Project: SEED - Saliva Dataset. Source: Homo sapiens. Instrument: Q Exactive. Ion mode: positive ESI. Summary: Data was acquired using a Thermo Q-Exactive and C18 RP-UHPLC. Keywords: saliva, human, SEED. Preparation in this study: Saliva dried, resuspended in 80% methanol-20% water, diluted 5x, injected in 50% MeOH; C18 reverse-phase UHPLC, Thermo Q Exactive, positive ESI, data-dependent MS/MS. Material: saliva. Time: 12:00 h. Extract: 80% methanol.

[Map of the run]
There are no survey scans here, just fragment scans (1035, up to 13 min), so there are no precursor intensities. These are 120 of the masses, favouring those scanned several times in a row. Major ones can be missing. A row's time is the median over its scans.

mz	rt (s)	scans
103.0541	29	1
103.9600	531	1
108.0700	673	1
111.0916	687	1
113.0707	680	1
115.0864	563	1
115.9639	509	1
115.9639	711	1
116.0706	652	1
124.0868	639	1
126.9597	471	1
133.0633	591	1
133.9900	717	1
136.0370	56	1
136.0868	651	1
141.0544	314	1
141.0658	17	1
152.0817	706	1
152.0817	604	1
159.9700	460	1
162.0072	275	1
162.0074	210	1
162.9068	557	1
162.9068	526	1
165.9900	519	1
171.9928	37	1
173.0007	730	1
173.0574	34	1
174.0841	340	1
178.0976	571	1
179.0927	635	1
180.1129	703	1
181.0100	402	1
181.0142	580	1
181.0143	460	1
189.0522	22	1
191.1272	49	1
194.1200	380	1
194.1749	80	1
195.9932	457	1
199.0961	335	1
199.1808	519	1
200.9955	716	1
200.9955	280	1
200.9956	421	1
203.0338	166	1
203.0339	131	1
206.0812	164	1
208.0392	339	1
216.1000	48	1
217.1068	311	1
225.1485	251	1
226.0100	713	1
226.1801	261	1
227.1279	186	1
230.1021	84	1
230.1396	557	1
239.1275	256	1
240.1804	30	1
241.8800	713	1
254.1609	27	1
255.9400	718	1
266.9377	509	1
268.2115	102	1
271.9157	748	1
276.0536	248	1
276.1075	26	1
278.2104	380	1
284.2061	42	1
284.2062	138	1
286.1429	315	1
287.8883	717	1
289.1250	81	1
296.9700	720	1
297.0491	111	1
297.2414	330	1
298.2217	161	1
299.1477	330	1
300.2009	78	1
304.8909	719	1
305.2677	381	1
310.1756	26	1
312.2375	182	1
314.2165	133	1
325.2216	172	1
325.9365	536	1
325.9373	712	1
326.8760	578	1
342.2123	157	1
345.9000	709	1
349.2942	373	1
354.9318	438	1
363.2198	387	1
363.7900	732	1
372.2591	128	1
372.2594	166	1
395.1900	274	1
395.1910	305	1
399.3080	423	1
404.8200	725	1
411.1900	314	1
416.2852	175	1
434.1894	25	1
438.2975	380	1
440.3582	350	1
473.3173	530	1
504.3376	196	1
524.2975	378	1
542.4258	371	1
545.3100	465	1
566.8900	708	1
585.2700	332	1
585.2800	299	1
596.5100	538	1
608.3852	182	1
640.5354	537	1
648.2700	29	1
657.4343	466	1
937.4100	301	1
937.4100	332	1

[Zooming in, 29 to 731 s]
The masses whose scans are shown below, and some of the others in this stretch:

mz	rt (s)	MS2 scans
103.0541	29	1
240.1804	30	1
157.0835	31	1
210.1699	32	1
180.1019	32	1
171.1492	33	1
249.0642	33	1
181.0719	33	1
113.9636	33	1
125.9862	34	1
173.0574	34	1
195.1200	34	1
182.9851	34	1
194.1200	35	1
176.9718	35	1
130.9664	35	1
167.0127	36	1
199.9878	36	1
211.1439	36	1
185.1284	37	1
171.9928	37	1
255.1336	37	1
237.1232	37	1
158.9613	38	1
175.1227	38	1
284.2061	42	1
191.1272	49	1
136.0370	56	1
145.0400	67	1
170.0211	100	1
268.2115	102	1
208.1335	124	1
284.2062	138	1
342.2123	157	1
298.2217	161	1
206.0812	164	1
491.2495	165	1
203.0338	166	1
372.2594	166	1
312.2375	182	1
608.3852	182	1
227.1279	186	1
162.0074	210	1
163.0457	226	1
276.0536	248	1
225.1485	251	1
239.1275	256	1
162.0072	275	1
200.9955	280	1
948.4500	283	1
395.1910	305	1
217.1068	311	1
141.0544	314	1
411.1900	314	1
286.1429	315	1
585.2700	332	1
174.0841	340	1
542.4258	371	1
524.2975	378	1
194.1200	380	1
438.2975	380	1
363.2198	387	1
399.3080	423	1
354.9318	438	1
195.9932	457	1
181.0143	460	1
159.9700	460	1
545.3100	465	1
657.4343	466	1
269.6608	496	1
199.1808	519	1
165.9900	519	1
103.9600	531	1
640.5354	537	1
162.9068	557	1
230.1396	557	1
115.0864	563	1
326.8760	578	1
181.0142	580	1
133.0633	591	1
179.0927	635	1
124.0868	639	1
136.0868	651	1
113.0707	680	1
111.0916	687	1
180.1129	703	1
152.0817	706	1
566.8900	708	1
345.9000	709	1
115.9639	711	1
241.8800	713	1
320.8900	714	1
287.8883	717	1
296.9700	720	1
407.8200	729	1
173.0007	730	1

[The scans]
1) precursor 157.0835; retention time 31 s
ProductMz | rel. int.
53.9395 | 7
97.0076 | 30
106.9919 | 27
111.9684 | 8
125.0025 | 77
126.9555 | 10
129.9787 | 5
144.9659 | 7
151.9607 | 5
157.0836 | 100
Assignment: Ion formula probably C6H14NaO3+. A better scan would help confirm this. Some main peaks are unassigned, so the spectrum may be mixed.

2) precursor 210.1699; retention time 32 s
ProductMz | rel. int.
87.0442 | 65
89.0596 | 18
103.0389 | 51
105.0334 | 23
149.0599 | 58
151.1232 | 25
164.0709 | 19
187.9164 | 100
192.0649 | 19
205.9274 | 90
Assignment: Ion formula probably C9H24NO4+. This spectrum alone may not be enough to confirm it. Some main peaks are unassigned, so the spectrum may be mixed.

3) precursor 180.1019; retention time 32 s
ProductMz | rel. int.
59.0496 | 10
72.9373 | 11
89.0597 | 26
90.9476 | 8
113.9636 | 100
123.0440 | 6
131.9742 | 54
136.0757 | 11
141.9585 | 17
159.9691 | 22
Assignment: Likely inorganic or metal-containing ion. Confidence 0.80.

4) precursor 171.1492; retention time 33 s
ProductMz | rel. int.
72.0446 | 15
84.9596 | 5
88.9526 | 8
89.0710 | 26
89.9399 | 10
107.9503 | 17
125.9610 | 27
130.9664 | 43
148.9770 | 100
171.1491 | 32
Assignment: Ion formula probably C9H19N2O+. Some main peaks are unassigned, so the spectrum may be mixed.

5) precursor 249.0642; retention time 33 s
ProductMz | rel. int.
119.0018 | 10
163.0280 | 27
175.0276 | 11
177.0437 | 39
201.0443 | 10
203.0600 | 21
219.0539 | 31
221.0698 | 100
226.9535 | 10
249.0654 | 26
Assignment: Likely calcium adduct ion: CaC8H17O6+. Confidence 0.88.

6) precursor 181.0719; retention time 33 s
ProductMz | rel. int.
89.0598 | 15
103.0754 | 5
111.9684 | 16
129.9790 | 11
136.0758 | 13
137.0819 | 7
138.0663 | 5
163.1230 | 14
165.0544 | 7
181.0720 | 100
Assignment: Ion formula probably C7H9N4O2+.

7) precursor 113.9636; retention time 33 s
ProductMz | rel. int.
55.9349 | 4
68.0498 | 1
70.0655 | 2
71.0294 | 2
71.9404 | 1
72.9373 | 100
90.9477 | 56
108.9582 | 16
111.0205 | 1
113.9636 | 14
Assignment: Likely iron adduct ion: FeC2H4NO+. Confidence 0.97.

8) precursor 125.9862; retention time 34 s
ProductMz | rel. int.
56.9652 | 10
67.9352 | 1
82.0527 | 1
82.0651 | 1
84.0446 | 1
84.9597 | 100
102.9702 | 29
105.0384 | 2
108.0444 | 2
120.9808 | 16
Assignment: Likely calcium adduct ion: CaC3H4NO2+. Confidence 0.65.

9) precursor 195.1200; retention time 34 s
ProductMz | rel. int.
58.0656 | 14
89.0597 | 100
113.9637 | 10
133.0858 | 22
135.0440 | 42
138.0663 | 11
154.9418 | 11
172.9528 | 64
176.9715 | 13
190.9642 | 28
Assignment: Ion formula probably C11H16NO2+. What was isolated is the M+1 isotope of that ion. Confidence 0.63.

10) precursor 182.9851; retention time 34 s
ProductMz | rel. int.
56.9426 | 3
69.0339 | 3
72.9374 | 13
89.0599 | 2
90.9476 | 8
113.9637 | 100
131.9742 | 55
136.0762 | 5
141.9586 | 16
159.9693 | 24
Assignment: Likely inorganic or metal-containing ion. Confidence 0.80.

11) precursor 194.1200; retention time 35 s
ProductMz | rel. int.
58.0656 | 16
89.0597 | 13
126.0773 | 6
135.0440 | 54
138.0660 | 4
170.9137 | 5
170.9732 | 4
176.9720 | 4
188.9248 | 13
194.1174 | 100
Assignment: C11H16NO2+; most likely C11H15NO2 as [M+H]+. No structure assigned. Confidence 0.81.
Possible structures for C11H15NO2 [M+H]+ (probability): Butyl 4-aminobenzoate, CCCCOC(=O)c1ccc(N)cc1 (0.20) | pentyl pyridine-4-carboxylate, CCCCCOC(=O)c1ccncc1 (0.04) | not listed (0.76)
Annotated peaks: 58.0656 C3H8N+ | 135.0440 C8H7O2+ loss of C3H9N | 194.1174 C11H16NO2+ precursor

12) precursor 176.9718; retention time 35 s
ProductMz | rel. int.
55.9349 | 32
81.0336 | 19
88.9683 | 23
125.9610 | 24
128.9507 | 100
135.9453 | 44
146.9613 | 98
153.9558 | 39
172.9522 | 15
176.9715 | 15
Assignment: Likely inorganic or metal-containing ion. Confidence 0.80.

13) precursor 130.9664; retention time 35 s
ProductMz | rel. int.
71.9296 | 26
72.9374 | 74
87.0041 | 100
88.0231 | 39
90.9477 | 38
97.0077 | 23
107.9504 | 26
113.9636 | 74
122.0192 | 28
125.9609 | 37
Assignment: Likely iron adduct ion: FeC2H5NO2+. Confidence 0.97.

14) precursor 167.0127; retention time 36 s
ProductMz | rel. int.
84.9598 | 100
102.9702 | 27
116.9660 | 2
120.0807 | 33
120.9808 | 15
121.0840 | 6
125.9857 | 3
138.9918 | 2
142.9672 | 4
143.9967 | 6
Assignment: Likely calcium adduct ion: CaC5H7N2O2+. Confidence 0.86.

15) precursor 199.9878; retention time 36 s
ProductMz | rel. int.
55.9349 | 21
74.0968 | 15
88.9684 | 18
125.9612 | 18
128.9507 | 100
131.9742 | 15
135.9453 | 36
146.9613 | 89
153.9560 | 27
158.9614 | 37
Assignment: Likely inorganic or metal-containing ion. Confidence 0.80.

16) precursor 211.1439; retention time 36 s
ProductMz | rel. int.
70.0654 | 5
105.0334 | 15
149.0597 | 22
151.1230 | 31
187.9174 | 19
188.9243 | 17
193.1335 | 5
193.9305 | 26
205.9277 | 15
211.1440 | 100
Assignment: Ion formula probably C11H19N2O2+.

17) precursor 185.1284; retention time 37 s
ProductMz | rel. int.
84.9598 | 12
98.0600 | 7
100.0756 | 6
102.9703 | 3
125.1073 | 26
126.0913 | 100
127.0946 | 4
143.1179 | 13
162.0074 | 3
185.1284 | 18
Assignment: [M+H]+ of C9H16N2O2; best candidate, uncertain: N-[3-(2-oxopyrrolidin-1-yl)propyl]acetamide, CC(=O)NCCCN1CCCC1=O. Confidence 0.51.
Possible structures for C9H16N2O2 [M+H]+ (probability): N-[3-(2-oxopyrrolidin-1-yl)propyl]acetamide, CC(=O)NCCCN1CCCC1=O (0.51) | not listed (0.49)
Annotated peaks: 98.0600 C5H8NO+ loss of C4H9NO | 100.0756 C5H10NO+ loss of C4H7NO | 125.1073 C7H13N2+ loss of C2H4O2 | 126.0913 C7H12NO+ loss of C2H5NO | 143.1179 C7H15N2O+ loss of C2H2O | 185.1284 C9H17N2O2+ precursor

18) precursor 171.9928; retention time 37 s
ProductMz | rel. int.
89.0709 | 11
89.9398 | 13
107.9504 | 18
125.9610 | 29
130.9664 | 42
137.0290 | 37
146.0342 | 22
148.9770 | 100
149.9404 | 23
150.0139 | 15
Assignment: Likely inorganic or metal-containing ion. Confidence 0.80.

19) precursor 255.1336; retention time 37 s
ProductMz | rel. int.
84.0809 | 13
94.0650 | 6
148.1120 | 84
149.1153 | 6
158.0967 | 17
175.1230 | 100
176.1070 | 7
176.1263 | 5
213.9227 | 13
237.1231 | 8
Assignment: [M+H]+ of C12H18N2O4; best candidate, uncertain: pyrraline, NC(CCCCn1c(C=O)ccc1CO)C(=O)O. Confidence 0.69.
Possible structures for C12H18N2O4 [M+H]+ (probability): pyrraline, NC(CCCCn1c(C=O)ccc1CO)C(=O)O (0.69) | NC(CCCCc1cc(CO)[nH]c1C=O)C(=O)O (0.04) | not listed (0.27)
Annotated peaks: 84.0809 C5H10N+ | 94.0650 C6H8N+ | 148.1120 C10H14N+ | 158.0967 C11H12N+ | 175.1230 C11H15N2+ loss of CH4O4 | 176.1070 C11H14NO+ loss of CH5NO3 | 237.1231 C12H17N2O3+ loss of H2O

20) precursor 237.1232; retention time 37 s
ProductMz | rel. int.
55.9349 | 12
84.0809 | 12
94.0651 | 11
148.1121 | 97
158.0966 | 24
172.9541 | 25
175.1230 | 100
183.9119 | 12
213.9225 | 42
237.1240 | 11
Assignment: Comes out with scan 19, and the two masses fit one molecule, C12H18N2O4, as [M+H]+ there and [M+H-H2O]+ here. That would make the ion C12H17N2O3+.
Annotated peaks: 84.0809 C5H10N+ | 94.0651 C6H8N+ | 148.1121 C10H14N+ loss of C2H3NO3 | 158.0966 C11H12N+ loss of CH5NO3 | 175.1230 C11H15N2+ loss of CH2O3 | 237.1240 C12H17N2O3+ precursor

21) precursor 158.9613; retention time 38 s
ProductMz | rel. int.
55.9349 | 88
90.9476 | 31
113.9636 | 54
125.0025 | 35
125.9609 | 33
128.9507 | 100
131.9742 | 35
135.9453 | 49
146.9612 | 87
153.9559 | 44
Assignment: Likely salt cluster ion. Confidence 0.80.

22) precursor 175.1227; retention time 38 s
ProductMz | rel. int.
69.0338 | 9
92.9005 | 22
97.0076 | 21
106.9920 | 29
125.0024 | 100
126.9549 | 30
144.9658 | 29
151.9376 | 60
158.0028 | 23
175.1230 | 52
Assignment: Composition C11H15N2+; not identified further. A better scan would help confirm this. Some main peaks are unassigned, so the spectrum may be mixed.

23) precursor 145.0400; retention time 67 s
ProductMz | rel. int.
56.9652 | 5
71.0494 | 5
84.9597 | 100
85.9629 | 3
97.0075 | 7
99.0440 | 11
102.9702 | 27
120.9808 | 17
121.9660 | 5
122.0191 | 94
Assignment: Small ions: 71.0494 C4H7O+.

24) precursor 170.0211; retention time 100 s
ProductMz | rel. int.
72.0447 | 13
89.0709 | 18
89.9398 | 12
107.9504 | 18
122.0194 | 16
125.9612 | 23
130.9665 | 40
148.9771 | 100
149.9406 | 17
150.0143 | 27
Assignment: Likely inorganic or metal-containing ion. Confidence 0.80.

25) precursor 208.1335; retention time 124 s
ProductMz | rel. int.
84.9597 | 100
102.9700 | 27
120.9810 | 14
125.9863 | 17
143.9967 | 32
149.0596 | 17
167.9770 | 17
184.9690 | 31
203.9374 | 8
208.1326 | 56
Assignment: Ion formula probably C12H18NO2+. Some main peaks are unassigned, so the spectrum may be mixed.

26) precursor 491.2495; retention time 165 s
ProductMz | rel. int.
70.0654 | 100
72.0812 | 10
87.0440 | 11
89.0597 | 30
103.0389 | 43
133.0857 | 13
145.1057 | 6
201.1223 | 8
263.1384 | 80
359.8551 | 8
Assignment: C24H35N4O7+; most likely C24H34N4O7 as [M+H]+. No structure assigned. A better scan would help confirm this. Confidence 0.91.
Possible structures for C24H34N4O7 [M+H]+ (probability): CC(C)C(N)C(=O)NC(CCC(=O)O)C(=O)N1CCCC1C(=O)NC(Cc1ccccc1)C(=O)O (in silico) (0.08) | CC(C)C(NC(=O)C(N)CCC(=O)O)C(=O)N1CCCC1C(=O)NC(Cc1ccccc1)C(=O)O (in silico) (0.03) | not listed (0.89)
Annotated peaks: 70.0654 C4H8N+ | 72.0812 C4H10N+ | 87.0440 C4H7O2+ | 103.0389 C4H7O3+ | 263.1384 C14H19N2O3+

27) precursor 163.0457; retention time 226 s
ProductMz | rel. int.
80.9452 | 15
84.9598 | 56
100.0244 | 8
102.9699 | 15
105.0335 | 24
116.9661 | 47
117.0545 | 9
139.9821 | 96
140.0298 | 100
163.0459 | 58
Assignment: Small ions: 117.0545 C5H9O3+.

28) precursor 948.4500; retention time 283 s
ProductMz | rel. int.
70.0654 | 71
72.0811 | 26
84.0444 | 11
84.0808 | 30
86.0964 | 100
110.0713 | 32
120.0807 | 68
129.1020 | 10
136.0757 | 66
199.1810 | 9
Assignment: Small ions: 136.0757 C8H10NO+, 129.1020 C6H13N2O+, 120.0807 C8H10N+, 110.0713 C5H8N3+, 86.0964 C5H12N+, 84.0808 C5H10N+, 84.0444 C4H6NO+, 72.0811 C4H10N+, 70.0654 C4H8N+.

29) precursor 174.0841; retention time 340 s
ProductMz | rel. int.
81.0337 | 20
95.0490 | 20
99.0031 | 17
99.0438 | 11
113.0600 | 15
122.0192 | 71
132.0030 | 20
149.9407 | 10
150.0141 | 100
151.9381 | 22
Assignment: Composition C8H13O4+; not identified further. What was isolated is the M+1 isotope of that ion.

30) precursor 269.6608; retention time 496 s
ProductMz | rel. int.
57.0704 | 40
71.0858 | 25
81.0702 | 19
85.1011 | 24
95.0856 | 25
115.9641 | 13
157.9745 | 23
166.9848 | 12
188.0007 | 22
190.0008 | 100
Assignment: Small ions: 57.0704 C4H9+.

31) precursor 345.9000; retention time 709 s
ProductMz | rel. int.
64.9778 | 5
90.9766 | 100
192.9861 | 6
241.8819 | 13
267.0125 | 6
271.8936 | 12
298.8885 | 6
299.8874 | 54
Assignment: Likely inorganic or metal-containing ion. Confidence 0.80.

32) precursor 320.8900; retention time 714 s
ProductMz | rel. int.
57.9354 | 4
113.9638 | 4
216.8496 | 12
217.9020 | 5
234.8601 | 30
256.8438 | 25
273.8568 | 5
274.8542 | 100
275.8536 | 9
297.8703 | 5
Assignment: Likely inorganic or metal-containing ion. Confidence 0.80.

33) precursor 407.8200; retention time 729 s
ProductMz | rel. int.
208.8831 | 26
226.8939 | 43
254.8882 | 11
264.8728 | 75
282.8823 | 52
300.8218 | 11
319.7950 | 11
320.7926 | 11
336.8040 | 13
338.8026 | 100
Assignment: Likely inorganic or metal-containing ion. Confidence 0.80.

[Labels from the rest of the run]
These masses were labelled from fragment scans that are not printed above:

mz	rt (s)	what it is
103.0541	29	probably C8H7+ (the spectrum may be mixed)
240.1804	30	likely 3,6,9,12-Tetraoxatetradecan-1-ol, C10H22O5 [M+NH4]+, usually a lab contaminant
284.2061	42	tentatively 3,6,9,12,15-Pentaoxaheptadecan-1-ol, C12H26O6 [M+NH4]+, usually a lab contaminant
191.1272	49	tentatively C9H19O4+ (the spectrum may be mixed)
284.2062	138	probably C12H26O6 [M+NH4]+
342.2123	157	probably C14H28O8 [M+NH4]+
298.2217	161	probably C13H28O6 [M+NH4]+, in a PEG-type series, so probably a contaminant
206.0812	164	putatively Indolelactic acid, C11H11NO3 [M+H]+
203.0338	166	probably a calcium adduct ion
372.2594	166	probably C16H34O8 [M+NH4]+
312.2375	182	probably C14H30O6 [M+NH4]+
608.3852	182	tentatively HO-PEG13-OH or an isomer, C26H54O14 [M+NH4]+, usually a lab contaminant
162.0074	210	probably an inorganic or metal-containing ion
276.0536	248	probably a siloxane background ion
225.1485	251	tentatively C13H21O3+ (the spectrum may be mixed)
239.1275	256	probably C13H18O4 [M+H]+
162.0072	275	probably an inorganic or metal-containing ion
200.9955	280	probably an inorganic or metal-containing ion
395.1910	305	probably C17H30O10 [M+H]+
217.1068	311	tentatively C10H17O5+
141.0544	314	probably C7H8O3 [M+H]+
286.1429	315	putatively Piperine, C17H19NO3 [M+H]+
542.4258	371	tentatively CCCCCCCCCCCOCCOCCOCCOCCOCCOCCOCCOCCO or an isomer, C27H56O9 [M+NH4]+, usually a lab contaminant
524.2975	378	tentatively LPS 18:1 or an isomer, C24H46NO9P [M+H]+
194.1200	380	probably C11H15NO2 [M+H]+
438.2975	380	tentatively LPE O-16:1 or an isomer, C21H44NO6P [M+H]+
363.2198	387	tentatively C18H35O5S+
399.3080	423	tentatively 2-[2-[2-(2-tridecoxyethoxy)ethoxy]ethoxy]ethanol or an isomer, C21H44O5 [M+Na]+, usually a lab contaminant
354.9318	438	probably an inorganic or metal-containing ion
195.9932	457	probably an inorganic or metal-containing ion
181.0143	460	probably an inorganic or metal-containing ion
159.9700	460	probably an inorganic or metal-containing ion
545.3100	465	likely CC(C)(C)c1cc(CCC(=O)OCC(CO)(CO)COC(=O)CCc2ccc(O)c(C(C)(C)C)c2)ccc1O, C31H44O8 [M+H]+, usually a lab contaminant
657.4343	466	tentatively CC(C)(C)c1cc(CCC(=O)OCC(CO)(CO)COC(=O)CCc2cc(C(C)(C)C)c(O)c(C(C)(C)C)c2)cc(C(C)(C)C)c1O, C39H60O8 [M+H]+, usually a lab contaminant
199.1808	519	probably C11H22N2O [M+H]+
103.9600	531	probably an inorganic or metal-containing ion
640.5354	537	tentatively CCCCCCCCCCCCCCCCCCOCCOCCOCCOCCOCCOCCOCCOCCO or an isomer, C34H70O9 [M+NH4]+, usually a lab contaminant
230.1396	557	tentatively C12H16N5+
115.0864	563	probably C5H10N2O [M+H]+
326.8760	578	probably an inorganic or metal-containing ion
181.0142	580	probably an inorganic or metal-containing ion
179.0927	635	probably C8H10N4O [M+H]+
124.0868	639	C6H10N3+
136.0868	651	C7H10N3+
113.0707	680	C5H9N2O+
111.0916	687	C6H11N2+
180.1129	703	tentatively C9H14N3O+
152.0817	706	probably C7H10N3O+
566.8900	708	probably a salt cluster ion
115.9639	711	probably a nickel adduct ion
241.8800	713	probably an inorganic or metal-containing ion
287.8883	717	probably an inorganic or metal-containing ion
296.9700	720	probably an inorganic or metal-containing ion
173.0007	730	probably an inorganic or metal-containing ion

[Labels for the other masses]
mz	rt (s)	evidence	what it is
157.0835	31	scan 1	tentatively C6H14NaO3+ (the spectrum may be mixed)
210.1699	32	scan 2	tentatively C9H24NO4+ (the spectrum may be mixed)
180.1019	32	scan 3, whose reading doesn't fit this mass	unknown
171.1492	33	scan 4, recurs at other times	tentatively C9H19N2O+ (the spectrum may be mixed) (perhaps background, or a peak's tail)
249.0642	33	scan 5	probably a calcium adduct ion
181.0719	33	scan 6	tentatively C7H9N4O2+
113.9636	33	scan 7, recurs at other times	probably an iron adduct ion (perhaps background, or a peak's tail)
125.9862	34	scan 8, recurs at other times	probably a calcium adduct ion (perhaps background, or a peak's tail)
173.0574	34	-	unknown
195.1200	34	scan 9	perhaps an isotope peak of C11H16NO2+
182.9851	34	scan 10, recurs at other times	probably an inorganic or metal-containing ion (perhaps background, or a peak's tail)
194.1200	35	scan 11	probably C11H15NO2 [M+H]+
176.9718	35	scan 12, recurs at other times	probably an inorganic or metal-containing ion (perhaps background, or a peak's tail)
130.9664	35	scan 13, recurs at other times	probably an iron adduct ion (perhaps background, or a peak's tail)
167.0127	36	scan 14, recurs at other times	probably a calcium adduct ion (perhaps background, or a peak's tail)
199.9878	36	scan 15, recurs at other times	probably an inorganic or metal-containing ion (perhaps background, or a peak's tail)
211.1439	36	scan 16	tentatively C11H19N2O2+
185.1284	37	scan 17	tentatively N-[3-(2-oxopyrrolidin-1-yl)propyl]acetamide, C9H16N2O2 [M+H]+
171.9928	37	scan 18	probably an inorganic or metal-containing ion
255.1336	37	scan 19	tentatively pyrraline, C12H18N2O4 [M+H]+
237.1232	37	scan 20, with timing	probably [M+H-H2O]+ of the molecule that gives 255.1336 (tentatively pyrraline)
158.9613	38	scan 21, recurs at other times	probably a salt cluster ion (perhaps background, or a peak's tail)
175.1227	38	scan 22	probably C11H15N2+ (the spectrum may be mixed)
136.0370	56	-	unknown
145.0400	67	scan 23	unknown
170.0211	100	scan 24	probably an inorganic or metal-containing ion
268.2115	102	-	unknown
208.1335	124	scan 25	tentatively C12H18NO2+ (the spectrum may be mixed)
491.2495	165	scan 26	probably C24H34N4O7 [M+H]+
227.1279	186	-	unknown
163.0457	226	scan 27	unknown
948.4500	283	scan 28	unknown
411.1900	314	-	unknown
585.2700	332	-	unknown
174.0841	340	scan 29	perhaps an isotope peak of C8H13O4+
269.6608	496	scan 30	unknown
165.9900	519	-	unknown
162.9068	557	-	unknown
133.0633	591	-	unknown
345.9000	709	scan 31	probably an inorganic or metal-containing ion
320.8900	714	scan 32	probably an inorganic or metal-containing ion
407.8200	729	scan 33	probably an inorganic or metal-containing ion

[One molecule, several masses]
- At 37 s, 2 masses probably come from one molecule, tentatively pyrraline (C12H18N2O4): 255.1336 [M+H]+ and 237.1232 [M+H-H2O]+.